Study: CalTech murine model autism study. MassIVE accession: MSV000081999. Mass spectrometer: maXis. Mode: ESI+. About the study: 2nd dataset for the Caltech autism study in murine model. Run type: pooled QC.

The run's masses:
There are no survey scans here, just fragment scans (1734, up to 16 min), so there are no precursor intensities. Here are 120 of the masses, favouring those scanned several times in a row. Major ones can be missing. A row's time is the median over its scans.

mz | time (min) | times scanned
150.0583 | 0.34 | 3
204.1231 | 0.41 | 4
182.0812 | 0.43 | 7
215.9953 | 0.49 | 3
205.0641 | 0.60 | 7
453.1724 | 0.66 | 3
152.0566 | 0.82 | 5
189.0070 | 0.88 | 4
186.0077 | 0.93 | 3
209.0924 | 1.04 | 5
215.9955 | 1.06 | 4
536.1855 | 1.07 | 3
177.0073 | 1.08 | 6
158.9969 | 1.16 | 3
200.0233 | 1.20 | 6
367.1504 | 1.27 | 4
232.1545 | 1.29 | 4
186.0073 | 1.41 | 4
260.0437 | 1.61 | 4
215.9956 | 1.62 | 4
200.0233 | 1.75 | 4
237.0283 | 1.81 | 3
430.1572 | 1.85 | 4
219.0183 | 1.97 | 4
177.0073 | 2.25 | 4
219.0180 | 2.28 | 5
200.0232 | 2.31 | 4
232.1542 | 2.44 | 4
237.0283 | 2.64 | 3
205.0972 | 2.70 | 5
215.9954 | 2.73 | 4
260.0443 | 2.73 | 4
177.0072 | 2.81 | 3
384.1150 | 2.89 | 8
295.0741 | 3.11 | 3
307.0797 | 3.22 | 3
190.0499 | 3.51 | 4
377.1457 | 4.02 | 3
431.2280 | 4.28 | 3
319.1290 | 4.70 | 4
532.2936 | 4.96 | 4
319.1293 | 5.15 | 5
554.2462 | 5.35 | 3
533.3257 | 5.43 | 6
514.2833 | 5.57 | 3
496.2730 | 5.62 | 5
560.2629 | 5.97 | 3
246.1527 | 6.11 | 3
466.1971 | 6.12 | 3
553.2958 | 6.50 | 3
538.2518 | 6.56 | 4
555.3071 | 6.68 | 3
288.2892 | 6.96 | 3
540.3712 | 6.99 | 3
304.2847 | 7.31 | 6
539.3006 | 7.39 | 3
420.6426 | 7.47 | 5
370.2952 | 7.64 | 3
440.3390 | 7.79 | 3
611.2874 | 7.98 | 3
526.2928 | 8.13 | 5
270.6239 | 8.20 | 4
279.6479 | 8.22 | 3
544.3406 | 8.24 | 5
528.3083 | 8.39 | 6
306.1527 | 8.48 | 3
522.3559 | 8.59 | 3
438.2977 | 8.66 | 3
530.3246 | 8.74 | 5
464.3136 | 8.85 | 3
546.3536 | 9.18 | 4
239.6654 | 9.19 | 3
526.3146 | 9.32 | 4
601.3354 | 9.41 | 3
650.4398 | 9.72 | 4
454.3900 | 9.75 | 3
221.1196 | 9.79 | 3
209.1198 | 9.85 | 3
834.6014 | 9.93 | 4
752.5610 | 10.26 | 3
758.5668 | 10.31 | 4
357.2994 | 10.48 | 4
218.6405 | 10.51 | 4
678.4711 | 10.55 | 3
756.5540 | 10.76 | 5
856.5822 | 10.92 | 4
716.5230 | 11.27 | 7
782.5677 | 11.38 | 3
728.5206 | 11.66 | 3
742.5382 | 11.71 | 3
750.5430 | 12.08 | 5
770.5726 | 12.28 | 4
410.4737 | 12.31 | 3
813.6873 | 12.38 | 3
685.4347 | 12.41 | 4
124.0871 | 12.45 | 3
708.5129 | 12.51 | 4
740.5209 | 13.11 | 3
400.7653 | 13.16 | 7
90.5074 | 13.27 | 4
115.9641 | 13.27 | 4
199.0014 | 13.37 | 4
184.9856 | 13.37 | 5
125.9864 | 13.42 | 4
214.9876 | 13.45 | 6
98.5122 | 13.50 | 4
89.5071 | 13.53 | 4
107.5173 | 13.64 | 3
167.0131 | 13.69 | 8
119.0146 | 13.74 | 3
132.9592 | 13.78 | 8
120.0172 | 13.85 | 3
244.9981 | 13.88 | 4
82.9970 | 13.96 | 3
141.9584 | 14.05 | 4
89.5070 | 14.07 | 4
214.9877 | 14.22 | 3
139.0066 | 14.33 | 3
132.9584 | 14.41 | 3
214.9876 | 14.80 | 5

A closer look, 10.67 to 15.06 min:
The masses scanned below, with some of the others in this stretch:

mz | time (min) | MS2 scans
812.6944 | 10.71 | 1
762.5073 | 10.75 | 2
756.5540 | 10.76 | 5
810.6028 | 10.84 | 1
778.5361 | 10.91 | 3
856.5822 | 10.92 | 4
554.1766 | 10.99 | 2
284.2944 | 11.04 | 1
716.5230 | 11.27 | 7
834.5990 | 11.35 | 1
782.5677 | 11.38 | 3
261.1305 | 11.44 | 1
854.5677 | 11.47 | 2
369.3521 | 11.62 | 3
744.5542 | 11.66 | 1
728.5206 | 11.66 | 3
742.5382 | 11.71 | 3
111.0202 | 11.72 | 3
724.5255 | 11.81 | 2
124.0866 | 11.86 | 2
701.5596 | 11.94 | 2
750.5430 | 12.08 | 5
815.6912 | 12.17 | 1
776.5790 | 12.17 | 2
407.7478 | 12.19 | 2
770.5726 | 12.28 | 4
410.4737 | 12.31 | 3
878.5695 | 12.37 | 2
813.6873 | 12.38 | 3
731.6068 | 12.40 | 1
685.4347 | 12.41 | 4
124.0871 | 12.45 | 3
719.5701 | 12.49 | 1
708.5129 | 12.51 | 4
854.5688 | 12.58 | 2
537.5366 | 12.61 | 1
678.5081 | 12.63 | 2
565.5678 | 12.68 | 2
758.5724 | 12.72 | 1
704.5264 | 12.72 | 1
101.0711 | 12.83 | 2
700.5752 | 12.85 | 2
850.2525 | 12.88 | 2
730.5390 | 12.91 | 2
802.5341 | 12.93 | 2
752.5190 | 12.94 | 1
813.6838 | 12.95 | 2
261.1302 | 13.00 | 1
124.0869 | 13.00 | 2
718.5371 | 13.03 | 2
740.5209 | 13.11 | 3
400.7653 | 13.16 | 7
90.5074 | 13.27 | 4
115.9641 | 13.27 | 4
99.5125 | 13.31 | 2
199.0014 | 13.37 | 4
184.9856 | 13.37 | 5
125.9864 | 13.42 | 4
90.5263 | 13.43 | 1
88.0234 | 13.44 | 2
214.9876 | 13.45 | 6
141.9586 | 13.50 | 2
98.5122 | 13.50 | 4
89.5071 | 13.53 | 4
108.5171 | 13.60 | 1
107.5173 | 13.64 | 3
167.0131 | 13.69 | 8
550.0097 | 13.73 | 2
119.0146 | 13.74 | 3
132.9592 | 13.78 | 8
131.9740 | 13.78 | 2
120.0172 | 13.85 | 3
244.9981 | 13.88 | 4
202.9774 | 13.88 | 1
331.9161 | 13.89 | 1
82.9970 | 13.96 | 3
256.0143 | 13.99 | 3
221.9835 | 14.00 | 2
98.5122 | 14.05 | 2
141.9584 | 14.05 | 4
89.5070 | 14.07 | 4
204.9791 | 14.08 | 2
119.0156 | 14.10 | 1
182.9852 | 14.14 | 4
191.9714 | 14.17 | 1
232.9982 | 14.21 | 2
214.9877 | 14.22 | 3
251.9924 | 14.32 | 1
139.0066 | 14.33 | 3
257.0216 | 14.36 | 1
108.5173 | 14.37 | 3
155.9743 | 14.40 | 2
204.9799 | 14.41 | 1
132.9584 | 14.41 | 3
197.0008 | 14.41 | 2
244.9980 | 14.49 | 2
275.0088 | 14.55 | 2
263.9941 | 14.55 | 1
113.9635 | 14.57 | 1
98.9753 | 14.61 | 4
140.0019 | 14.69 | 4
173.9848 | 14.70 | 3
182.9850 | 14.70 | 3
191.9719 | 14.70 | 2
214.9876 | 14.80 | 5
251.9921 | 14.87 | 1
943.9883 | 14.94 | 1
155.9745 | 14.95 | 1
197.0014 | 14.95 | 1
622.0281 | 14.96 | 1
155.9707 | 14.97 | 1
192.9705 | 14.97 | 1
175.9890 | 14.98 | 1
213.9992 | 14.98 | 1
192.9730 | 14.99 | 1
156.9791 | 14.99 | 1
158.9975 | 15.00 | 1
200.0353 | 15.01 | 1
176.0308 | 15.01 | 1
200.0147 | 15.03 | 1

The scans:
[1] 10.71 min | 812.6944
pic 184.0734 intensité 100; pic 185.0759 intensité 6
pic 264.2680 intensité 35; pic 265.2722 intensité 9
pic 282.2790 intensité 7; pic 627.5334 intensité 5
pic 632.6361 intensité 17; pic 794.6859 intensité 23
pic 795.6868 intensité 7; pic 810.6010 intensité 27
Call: Peaks explained: 794.6859 C48H92NO7+, 264.2680 C18H34N+. Level 3: HexCer 18:1;O2/24:0 | C48H93NO8 | [M+H]+.

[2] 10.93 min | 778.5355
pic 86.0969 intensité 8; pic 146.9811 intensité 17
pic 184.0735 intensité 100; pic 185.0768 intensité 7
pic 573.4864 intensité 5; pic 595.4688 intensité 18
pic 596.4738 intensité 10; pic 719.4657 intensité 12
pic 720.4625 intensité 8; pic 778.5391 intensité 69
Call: [M+H]+ of PC 36:6, C44H76NO8P. Estimated probability 0.96.

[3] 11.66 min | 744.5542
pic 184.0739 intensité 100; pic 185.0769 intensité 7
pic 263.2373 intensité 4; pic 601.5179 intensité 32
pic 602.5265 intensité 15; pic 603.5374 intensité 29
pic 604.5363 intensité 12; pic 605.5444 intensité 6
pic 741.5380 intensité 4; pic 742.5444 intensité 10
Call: Assigned ions: 603.5374 C39H71O4+, 602.5265 C35H73NO4P+, 601.5179 C39H69O4+, 184.0739 C5H15NO4P+. Composition C41H79NO8P+; not identified further. Estimated probability 0.99.

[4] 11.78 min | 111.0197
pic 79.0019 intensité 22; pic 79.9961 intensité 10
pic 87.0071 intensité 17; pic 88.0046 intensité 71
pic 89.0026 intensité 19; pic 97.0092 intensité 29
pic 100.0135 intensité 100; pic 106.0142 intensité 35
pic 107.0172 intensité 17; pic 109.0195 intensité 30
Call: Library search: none. Formula: undetermined.

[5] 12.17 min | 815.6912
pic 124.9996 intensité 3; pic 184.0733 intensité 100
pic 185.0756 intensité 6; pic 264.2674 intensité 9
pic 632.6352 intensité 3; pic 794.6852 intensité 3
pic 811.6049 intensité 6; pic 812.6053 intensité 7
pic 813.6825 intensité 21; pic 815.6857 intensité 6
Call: Tentatively the lipid SM 42:2;O2 (C47H93N2O6P, [M+H]+). The selected precursor is its M+2 isotope peak. Estimated probability 0.68.

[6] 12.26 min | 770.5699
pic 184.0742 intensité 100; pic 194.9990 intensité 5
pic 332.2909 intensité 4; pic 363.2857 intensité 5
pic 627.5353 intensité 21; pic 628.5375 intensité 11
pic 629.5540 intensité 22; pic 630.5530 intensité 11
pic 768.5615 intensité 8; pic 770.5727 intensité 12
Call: Composition C43H81NO8P+; not identified further. Estimated probability 1.00.

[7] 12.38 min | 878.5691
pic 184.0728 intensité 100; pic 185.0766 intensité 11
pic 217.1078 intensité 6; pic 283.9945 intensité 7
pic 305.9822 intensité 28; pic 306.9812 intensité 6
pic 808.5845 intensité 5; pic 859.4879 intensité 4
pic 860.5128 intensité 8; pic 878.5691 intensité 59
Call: Assigned product ions: 283.9945 C10H7NO7P+, 184.0728 C5H15NO4P+. Level 3: PC 44:12 | C52H80NO8P | [M+H]+.

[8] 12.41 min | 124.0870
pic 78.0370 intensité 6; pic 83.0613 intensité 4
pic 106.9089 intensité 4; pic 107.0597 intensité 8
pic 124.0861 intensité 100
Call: Composition C6H10N3+; not identified further. Estimated probability 1.00.

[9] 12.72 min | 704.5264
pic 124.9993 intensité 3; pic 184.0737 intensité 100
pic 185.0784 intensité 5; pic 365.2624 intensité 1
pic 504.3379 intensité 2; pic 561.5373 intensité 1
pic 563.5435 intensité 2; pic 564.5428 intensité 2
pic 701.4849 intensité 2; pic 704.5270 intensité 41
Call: Ion C38H75NO8P+, likely [M+H]+ of C38H74NO8P; structure open. Estimated probability 0.93.

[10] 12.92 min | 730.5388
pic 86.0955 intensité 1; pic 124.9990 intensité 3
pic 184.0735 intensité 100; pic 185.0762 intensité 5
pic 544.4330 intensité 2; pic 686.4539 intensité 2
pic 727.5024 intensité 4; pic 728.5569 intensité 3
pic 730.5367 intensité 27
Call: [M+H]+ of PC 32:2, C40H76NO8P (rule-based lipid annotation). Only the total of carbons and double bonds is known.

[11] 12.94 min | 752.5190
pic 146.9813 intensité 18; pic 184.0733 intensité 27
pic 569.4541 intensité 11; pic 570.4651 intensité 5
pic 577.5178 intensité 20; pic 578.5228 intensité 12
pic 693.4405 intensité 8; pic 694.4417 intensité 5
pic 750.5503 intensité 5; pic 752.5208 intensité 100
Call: Comes out with scan 10, and the two masses fit one molecule, C40H76NO8P, as [M+H]+ there and [M+Na]+ here. So this ion is probably C40H76NNaO8P+.

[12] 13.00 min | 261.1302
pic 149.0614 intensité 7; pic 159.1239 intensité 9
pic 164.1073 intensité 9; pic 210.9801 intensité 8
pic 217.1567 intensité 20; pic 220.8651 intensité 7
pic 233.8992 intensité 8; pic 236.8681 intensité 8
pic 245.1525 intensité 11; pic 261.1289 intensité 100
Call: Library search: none. Formula: undetermined.

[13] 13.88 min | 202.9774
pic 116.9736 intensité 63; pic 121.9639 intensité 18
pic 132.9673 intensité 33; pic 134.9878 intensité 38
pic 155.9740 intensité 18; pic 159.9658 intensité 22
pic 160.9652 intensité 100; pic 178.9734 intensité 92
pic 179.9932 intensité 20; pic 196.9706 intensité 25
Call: Likely inorganic or metal-containing ion. Estimated probability 0.65.

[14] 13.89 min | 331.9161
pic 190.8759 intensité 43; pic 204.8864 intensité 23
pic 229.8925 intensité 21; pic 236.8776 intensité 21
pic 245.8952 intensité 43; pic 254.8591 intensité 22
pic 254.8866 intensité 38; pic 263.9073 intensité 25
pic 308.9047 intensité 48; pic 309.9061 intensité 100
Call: Likely inorganic or metal-containing ion. Estimated probability 0.65.

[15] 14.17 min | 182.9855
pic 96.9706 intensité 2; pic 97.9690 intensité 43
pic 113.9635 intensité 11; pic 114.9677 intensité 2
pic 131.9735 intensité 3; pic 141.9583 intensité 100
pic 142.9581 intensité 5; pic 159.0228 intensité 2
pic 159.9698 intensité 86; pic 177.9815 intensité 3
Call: Likely inorganic or metal-containing ion. Estimated probability 0.80.

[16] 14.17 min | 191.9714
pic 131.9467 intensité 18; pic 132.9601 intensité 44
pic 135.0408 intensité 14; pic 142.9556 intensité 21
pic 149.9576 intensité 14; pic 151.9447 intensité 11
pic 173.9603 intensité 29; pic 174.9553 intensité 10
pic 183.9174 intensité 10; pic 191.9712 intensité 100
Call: Likely inorganic or metal-containing ion. Estimated probability 0.65.

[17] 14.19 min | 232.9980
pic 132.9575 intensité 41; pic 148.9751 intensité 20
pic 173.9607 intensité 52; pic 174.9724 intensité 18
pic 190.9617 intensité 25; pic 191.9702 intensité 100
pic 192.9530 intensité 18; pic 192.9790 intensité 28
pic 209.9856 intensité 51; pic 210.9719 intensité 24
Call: Likely inorganic or metal-containing ion. Estimated probability 0.65.

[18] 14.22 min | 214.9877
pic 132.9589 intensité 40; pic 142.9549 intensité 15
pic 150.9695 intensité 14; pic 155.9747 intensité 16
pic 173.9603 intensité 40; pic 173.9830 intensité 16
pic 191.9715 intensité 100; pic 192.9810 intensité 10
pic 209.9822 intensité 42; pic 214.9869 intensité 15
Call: Likely inorganic or metal-containing ion. Estimated probability 0.80.

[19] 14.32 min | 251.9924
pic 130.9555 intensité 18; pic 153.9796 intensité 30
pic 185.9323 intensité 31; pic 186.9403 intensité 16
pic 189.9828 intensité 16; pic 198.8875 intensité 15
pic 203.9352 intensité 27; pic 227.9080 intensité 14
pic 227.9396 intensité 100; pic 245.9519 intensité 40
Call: Likely inorganic or metal-containing ion. Estimated probability 0.65.

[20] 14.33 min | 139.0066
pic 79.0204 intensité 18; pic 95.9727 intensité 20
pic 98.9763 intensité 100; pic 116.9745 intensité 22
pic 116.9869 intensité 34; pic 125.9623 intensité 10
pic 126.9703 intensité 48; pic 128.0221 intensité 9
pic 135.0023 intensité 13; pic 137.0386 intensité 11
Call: Likely calcium adduct ion: CaC5H7O2+. Estimated probability 0.55.

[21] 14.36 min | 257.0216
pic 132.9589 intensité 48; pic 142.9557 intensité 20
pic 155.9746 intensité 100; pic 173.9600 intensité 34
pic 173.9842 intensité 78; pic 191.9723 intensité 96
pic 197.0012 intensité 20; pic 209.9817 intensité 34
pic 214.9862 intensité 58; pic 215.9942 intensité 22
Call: Likely inorganic or metal-containing ion. Estimated probability 0.80.

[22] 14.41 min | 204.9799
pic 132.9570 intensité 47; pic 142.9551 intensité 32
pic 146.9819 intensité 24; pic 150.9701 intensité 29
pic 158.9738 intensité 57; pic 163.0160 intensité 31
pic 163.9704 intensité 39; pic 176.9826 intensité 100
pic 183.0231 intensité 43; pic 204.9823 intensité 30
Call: Likely inorganic or metal-containing ion. Estimated probability 0.65.

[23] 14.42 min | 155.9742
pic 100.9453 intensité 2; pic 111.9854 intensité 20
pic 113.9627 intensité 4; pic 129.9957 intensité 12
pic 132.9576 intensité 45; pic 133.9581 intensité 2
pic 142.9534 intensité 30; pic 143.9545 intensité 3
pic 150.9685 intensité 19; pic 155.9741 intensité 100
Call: Likely inorganic or metal-containing ion. Estimated probability 0.80.

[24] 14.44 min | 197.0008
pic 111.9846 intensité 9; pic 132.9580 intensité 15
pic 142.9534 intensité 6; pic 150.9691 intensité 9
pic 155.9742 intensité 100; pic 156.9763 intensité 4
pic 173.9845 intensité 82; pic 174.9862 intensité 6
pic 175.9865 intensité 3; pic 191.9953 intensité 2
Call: Likely inorganic or metal-containing ion. Estimated probability 0.80.

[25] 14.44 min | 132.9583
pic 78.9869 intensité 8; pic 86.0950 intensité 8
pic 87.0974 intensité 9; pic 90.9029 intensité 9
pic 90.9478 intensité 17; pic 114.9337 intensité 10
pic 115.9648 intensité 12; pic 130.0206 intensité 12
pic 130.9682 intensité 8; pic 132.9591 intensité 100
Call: Likely inorganic or metal-containing ion. Estimated probability 0.65.

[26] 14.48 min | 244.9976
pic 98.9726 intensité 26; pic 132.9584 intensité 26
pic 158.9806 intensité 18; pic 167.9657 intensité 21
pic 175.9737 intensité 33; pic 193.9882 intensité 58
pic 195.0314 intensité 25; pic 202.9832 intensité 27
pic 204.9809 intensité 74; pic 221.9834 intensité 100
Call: Likely inorganic or metal-containing ion. Estimated probability 0.65.

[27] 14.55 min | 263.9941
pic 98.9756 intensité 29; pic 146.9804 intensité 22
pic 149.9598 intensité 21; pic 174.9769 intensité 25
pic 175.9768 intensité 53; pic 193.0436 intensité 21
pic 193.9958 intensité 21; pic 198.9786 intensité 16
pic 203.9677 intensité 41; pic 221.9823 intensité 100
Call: Likely inorganic or metal-containing ion. Estimated probability 0.65.

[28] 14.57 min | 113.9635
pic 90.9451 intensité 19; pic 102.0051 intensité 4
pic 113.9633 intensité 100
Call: Likely inorganic or metal-containing ion. A better scan would help confirm this. Estimated probability 0.77.

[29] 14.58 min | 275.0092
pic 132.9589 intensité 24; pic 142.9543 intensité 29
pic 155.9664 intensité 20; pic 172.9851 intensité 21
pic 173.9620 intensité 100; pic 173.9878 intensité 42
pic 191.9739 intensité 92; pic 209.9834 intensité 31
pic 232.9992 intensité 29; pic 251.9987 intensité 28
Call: Tentative composition C9H9Cl2N4O2+. Estimated probability 0.51.

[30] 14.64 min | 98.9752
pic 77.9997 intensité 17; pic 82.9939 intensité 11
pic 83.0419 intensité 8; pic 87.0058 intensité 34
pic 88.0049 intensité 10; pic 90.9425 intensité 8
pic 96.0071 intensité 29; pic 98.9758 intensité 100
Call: Tentative composition H3O4S+. May be an in-source fragment.

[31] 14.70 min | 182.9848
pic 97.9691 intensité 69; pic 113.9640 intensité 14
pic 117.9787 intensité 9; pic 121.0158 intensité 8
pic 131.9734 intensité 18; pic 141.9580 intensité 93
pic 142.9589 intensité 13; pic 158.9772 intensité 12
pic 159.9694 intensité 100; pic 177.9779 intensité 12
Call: Likely inorganic or metal-containing ion. Estimated probability 0.80.

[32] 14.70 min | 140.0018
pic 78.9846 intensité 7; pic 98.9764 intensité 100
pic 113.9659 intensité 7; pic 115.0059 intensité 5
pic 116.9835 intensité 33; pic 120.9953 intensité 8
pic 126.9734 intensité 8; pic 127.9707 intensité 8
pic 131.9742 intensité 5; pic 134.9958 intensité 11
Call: Likely inorganic or metal-containing ion. Estimated probability 0.80.

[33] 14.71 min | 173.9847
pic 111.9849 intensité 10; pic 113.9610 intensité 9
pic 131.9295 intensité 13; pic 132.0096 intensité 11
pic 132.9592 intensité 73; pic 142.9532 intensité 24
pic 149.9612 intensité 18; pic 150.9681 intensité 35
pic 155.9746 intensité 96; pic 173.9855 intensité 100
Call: Likely inorganic or metal-containing ion. Estimated probability 0.80.

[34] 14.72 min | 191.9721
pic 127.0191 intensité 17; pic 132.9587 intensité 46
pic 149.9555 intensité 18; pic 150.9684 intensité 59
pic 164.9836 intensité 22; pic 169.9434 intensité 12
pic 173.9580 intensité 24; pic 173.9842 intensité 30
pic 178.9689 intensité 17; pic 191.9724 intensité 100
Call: Likely inorganic or metal-containing ion. Estimated probability 0.65.

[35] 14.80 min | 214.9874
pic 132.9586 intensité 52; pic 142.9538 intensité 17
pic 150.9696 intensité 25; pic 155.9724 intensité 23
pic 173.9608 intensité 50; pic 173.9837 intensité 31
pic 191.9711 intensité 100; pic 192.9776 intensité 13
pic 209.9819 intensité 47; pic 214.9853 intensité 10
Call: Likely inorganic or metal-containing ion. Estimated probability 0.80.

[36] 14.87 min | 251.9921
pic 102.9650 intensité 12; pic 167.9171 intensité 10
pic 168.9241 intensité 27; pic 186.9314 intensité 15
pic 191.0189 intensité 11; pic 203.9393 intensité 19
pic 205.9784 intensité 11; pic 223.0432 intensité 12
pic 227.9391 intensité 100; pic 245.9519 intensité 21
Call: Likely inorganic or metal-containing ion. Estimated probability 0.65.

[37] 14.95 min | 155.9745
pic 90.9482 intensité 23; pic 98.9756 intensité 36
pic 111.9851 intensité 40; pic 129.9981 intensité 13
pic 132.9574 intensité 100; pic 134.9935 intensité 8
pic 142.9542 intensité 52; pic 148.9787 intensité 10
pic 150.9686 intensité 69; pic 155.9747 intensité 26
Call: Likely inorganic or metal-containing ion. Estimated probability 0.80.

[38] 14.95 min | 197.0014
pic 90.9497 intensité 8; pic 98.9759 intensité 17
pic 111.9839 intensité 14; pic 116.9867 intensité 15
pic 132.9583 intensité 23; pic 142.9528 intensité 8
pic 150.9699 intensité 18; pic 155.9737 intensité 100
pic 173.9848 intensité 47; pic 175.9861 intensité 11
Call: Likely inorganic or metal-containing ion. Estimated probability 0.80.

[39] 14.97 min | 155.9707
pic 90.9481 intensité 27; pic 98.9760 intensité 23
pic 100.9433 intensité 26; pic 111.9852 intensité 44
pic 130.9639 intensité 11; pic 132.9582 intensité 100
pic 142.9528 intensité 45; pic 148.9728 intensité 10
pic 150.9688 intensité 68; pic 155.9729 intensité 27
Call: Likely inorganic or metal-containing ion. Estimated probability 0.80.

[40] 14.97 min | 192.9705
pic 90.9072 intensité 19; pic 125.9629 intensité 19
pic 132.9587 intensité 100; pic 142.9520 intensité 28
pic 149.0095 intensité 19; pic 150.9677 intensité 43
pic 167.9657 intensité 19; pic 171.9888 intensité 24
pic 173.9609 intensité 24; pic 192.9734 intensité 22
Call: Likely inorganic or metal-containing ion. Estimated probability 0.65.

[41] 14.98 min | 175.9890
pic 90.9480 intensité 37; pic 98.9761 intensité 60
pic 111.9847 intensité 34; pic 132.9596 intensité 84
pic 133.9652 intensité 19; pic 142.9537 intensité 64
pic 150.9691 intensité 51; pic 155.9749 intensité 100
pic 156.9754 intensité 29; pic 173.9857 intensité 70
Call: Likely inorganic or metal-containing ion. Estimated probability 0.65.

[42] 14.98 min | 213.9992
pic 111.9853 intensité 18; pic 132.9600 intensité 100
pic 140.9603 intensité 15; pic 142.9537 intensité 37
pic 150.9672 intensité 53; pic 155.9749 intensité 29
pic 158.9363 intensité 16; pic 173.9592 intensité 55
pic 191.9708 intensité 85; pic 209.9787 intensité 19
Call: Likely inorganic or metal-containing ion. Estimated probability 0.65.

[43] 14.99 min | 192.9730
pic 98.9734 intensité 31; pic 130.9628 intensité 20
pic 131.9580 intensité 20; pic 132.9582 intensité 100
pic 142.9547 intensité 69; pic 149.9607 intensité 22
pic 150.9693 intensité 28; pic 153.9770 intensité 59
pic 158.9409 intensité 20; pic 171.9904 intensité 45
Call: Likely inorganic or metal-containing ion. Estimated probability 0.65.

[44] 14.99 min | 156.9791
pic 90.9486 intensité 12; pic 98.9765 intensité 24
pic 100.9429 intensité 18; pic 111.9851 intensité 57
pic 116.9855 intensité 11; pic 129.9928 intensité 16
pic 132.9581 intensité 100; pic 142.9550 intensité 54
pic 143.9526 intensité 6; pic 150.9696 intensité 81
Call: Likely inorganic or metal-containing ion. Estimated probability 0.80.

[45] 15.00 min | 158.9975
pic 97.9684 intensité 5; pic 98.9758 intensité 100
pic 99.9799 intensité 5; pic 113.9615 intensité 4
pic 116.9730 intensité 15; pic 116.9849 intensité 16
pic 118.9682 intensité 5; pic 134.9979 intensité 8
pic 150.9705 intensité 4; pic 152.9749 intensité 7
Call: Likely inorganic or metal-containing ion. Estimated probability 0.65.

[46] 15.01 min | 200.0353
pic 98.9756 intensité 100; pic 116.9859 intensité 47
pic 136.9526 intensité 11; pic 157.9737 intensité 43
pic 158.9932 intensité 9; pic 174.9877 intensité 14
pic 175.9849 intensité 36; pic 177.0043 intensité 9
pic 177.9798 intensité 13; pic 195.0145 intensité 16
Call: Likely inorganic or metal-containing ion. Estimated probability 0.65.

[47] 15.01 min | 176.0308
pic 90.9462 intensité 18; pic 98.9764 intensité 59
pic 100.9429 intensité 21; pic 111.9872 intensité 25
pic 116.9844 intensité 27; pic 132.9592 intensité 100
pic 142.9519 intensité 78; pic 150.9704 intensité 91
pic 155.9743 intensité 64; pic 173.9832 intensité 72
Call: Likely inorganic or metal-containing ion. Estimated probability 0.65.

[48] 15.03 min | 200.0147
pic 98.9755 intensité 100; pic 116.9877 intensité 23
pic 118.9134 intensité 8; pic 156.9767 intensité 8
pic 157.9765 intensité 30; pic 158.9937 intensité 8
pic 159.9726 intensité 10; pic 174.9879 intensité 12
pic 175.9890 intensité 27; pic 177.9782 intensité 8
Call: Likely inorganic or metal-containing ion. Estimated probability 0.80.

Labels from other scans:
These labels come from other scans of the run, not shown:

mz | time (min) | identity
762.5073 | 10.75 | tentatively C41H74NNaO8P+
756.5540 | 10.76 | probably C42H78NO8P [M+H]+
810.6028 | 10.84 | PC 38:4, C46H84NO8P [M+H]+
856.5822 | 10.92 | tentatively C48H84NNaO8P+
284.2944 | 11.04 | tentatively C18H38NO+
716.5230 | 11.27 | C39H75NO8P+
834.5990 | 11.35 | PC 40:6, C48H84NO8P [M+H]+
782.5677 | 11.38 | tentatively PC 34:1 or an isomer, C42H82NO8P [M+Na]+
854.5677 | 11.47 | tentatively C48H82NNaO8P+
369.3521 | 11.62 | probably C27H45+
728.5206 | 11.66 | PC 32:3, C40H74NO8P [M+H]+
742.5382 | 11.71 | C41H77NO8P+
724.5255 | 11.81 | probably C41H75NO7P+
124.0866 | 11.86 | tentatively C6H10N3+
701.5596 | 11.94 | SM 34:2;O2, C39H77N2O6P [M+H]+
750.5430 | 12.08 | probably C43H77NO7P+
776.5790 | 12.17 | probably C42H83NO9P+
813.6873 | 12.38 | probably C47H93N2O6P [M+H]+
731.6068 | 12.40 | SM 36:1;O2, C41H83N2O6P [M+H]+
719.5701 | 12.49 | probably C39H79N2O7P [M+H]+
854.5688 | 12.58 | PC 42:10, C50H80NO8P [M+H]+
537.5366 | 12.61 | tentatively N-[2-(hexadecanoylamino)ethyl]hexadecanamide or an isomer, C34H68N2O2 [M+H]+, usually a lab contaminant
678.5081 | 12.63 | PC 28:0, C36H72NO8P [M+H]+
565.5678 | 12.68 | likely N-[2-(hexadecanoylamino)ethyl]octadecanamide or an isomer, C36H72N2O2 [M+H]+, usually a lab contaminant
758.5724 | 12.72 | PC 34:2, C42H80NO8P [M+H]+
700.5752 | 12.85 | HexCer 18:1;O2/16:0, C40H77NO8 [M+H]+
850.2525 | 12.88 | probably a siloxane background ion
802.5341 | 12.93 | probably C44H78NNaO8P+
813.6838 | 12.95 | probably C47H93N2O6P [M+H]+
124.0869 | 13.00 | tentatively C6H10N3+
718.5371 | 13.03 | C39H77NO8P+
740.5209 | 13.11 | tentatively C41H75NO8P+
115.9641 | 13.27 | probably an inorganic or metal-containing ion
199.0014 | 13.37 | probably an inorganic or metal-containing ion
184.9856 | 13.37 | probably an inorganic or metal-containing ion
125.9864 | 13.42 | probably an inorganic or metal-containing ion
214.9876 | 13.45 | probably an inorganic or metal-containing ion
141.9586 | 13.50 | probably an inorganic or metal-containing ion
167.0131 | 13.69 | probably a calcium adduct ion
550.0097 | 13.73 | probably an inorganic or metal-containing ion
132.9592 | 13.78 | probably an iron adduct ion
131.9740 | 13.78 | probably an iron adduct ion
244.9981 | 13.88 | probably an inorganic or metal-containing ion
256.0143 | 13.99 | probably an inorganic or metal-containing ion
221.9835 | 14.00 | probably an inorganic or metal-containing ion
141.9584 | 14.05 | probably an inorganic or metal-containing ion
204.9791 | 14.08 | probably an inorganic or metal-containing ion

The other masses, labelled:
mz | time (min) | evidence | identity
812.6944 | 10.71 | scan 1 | HexCer 18:1;O2/24:0, C48H93NO8 [M+H]+
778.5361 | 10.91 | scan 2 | PC 36:6, C44H76NO8P [M+H]+
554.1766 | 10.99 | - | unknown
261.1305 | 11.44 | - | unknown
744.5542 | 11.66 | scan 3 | C41H79NO8P+
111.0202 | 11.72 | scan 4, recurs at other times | unknown (perhaps background, or a peak's tail)
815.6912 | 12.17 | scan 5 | perhaps an isotope peak of C47H94N2O6P+
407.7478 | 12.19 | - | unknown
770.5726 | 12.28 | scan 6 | C43H81NO8P+
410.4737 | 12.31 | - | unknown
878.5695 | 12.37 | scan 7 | PC 44:12, C52H80NO8P [M+H]+
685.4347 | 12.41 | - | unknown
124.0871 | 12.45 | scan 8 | C6H10N3+
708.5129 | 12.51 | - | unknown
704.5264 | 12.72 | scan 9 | probably C38H74NO8P [M+H]+
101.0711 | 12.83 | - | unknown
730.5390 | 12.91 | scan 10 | PC 32:2, C40H76NO8P [M+H]+
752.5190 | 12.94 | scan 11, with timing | probably [M+Na]+ of the molecule that gives 730.5390 (PC 32:2)
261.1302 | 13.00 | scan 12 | unknown
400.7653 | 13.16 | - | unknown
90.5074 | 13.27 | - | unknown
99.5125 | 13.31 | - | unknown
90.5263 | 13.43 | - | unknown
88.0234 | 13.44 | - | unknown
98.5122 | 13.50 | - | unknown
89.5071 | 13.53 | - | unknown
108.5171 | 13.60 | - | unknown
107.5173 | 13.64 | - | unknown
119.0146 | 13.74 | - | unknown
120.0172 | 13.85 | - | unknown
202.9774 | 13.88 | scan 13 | probably an inorganic or metal-containing ion
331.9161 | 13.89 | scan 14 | probably an inorganic or metal-containing ion
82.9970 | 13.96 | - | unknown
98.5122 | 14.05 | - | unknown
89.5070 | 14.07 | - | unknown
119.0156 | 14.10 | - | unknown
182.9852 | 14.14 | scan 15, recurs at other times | probably an inorganic or metal-containing ion (perhaps background, or a peak's tail)
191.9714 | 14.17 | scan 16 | probably an inorganic or metal-containing ion
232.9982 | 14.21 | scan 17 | probably an inorganic or metal-containing ion
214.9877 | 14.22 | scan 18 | probably an inorganic or metal-containing ion
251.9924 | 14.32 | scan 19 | probably an inorganic or metal-containing ion
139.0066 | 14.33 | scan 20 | probably a calcium adduct ion
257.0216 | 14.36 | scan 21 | probably an inorganic or metal-containing ion
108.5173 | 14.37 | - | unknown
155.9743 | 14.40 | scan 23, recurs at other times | probably an inorganic or metal-containing ion (perhaps background, or a peak's tail)
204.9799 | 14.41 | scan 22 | probably an inorganic or metal-containing ion
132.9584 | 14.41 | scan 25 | probably an inorganic or metal-containing ion
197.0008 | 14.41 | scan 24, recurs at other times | probably an inorganic or metal-containing ion (perhaps background, or a peak's tail)
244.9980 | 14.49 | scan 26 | probably an inorganic or metal-containing ion
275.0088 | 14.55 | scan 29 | tentatively C9H9Cl2N4O2+
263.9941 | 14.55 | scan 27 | probably an inorganic or metal-containing ion
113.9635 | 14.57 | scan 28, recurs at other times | probably an inorganic or metal-containing ion (perhaps background, or a peak's tail)
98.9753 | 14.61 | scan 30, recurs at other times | tentatively H3O4S+ (perhaps background, or a peak's tail)
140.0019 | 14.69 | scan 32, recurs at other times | probably an inorganic or metal-containing ion (perhaps background, or a peak's tail)
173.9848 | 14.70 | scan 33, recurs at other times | probably an inorganic or metal-containing ion (perhaps background, or a peak's tail)
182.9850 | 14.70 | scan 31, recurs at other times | probably an inorganic or metal-containing ion (perhaps background, or a peak's tail)
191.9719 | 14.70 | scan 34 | probably an inorganic or metal-containing ion
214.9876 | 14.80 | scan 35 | probably an inorganic or metal-containing ion
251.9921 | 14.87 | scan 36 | probably an inorganic or metal-containing ion
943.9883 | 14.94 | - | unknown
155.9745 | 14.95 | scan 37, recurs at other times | probably an inorganic or metal-containing ion (perhaps background, or a peak's tail)
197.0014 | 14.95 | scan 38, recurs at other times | probably an inorganic or metal-containing ion (perhaps background, or a peak's tail)
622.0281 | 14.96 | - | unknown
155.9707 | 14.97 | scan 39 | probably an inorganic or metal-containing ion
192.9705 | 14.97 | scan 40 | probably an inorganic or metal-containing ion
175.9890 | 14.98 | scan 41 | probably an inorganic or metal-containing ion
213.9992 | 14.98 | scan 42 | probably an inorganic or metal-containing ion
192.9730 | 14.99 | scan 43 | probably an inorganic or metal-containing ion
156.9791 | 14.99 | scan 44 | probably an inorganic or metal-containing ion
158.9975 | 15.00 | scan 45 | probably an inorganic or metal-containing ion
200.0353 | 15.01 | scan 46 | probably an inorganic or metal-containing ion
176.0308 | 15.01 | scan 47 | probably an inorganic or metal-containing ion
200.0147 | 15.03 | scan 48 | probably an inorganic or metal-containing ion

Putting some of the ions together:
- At 12.91 min, 2 masses probably come from one molecule, PC 32:2 (C40H76NO8P): 730.5390 [M+H]+ and 752.5190 [M+Na]+.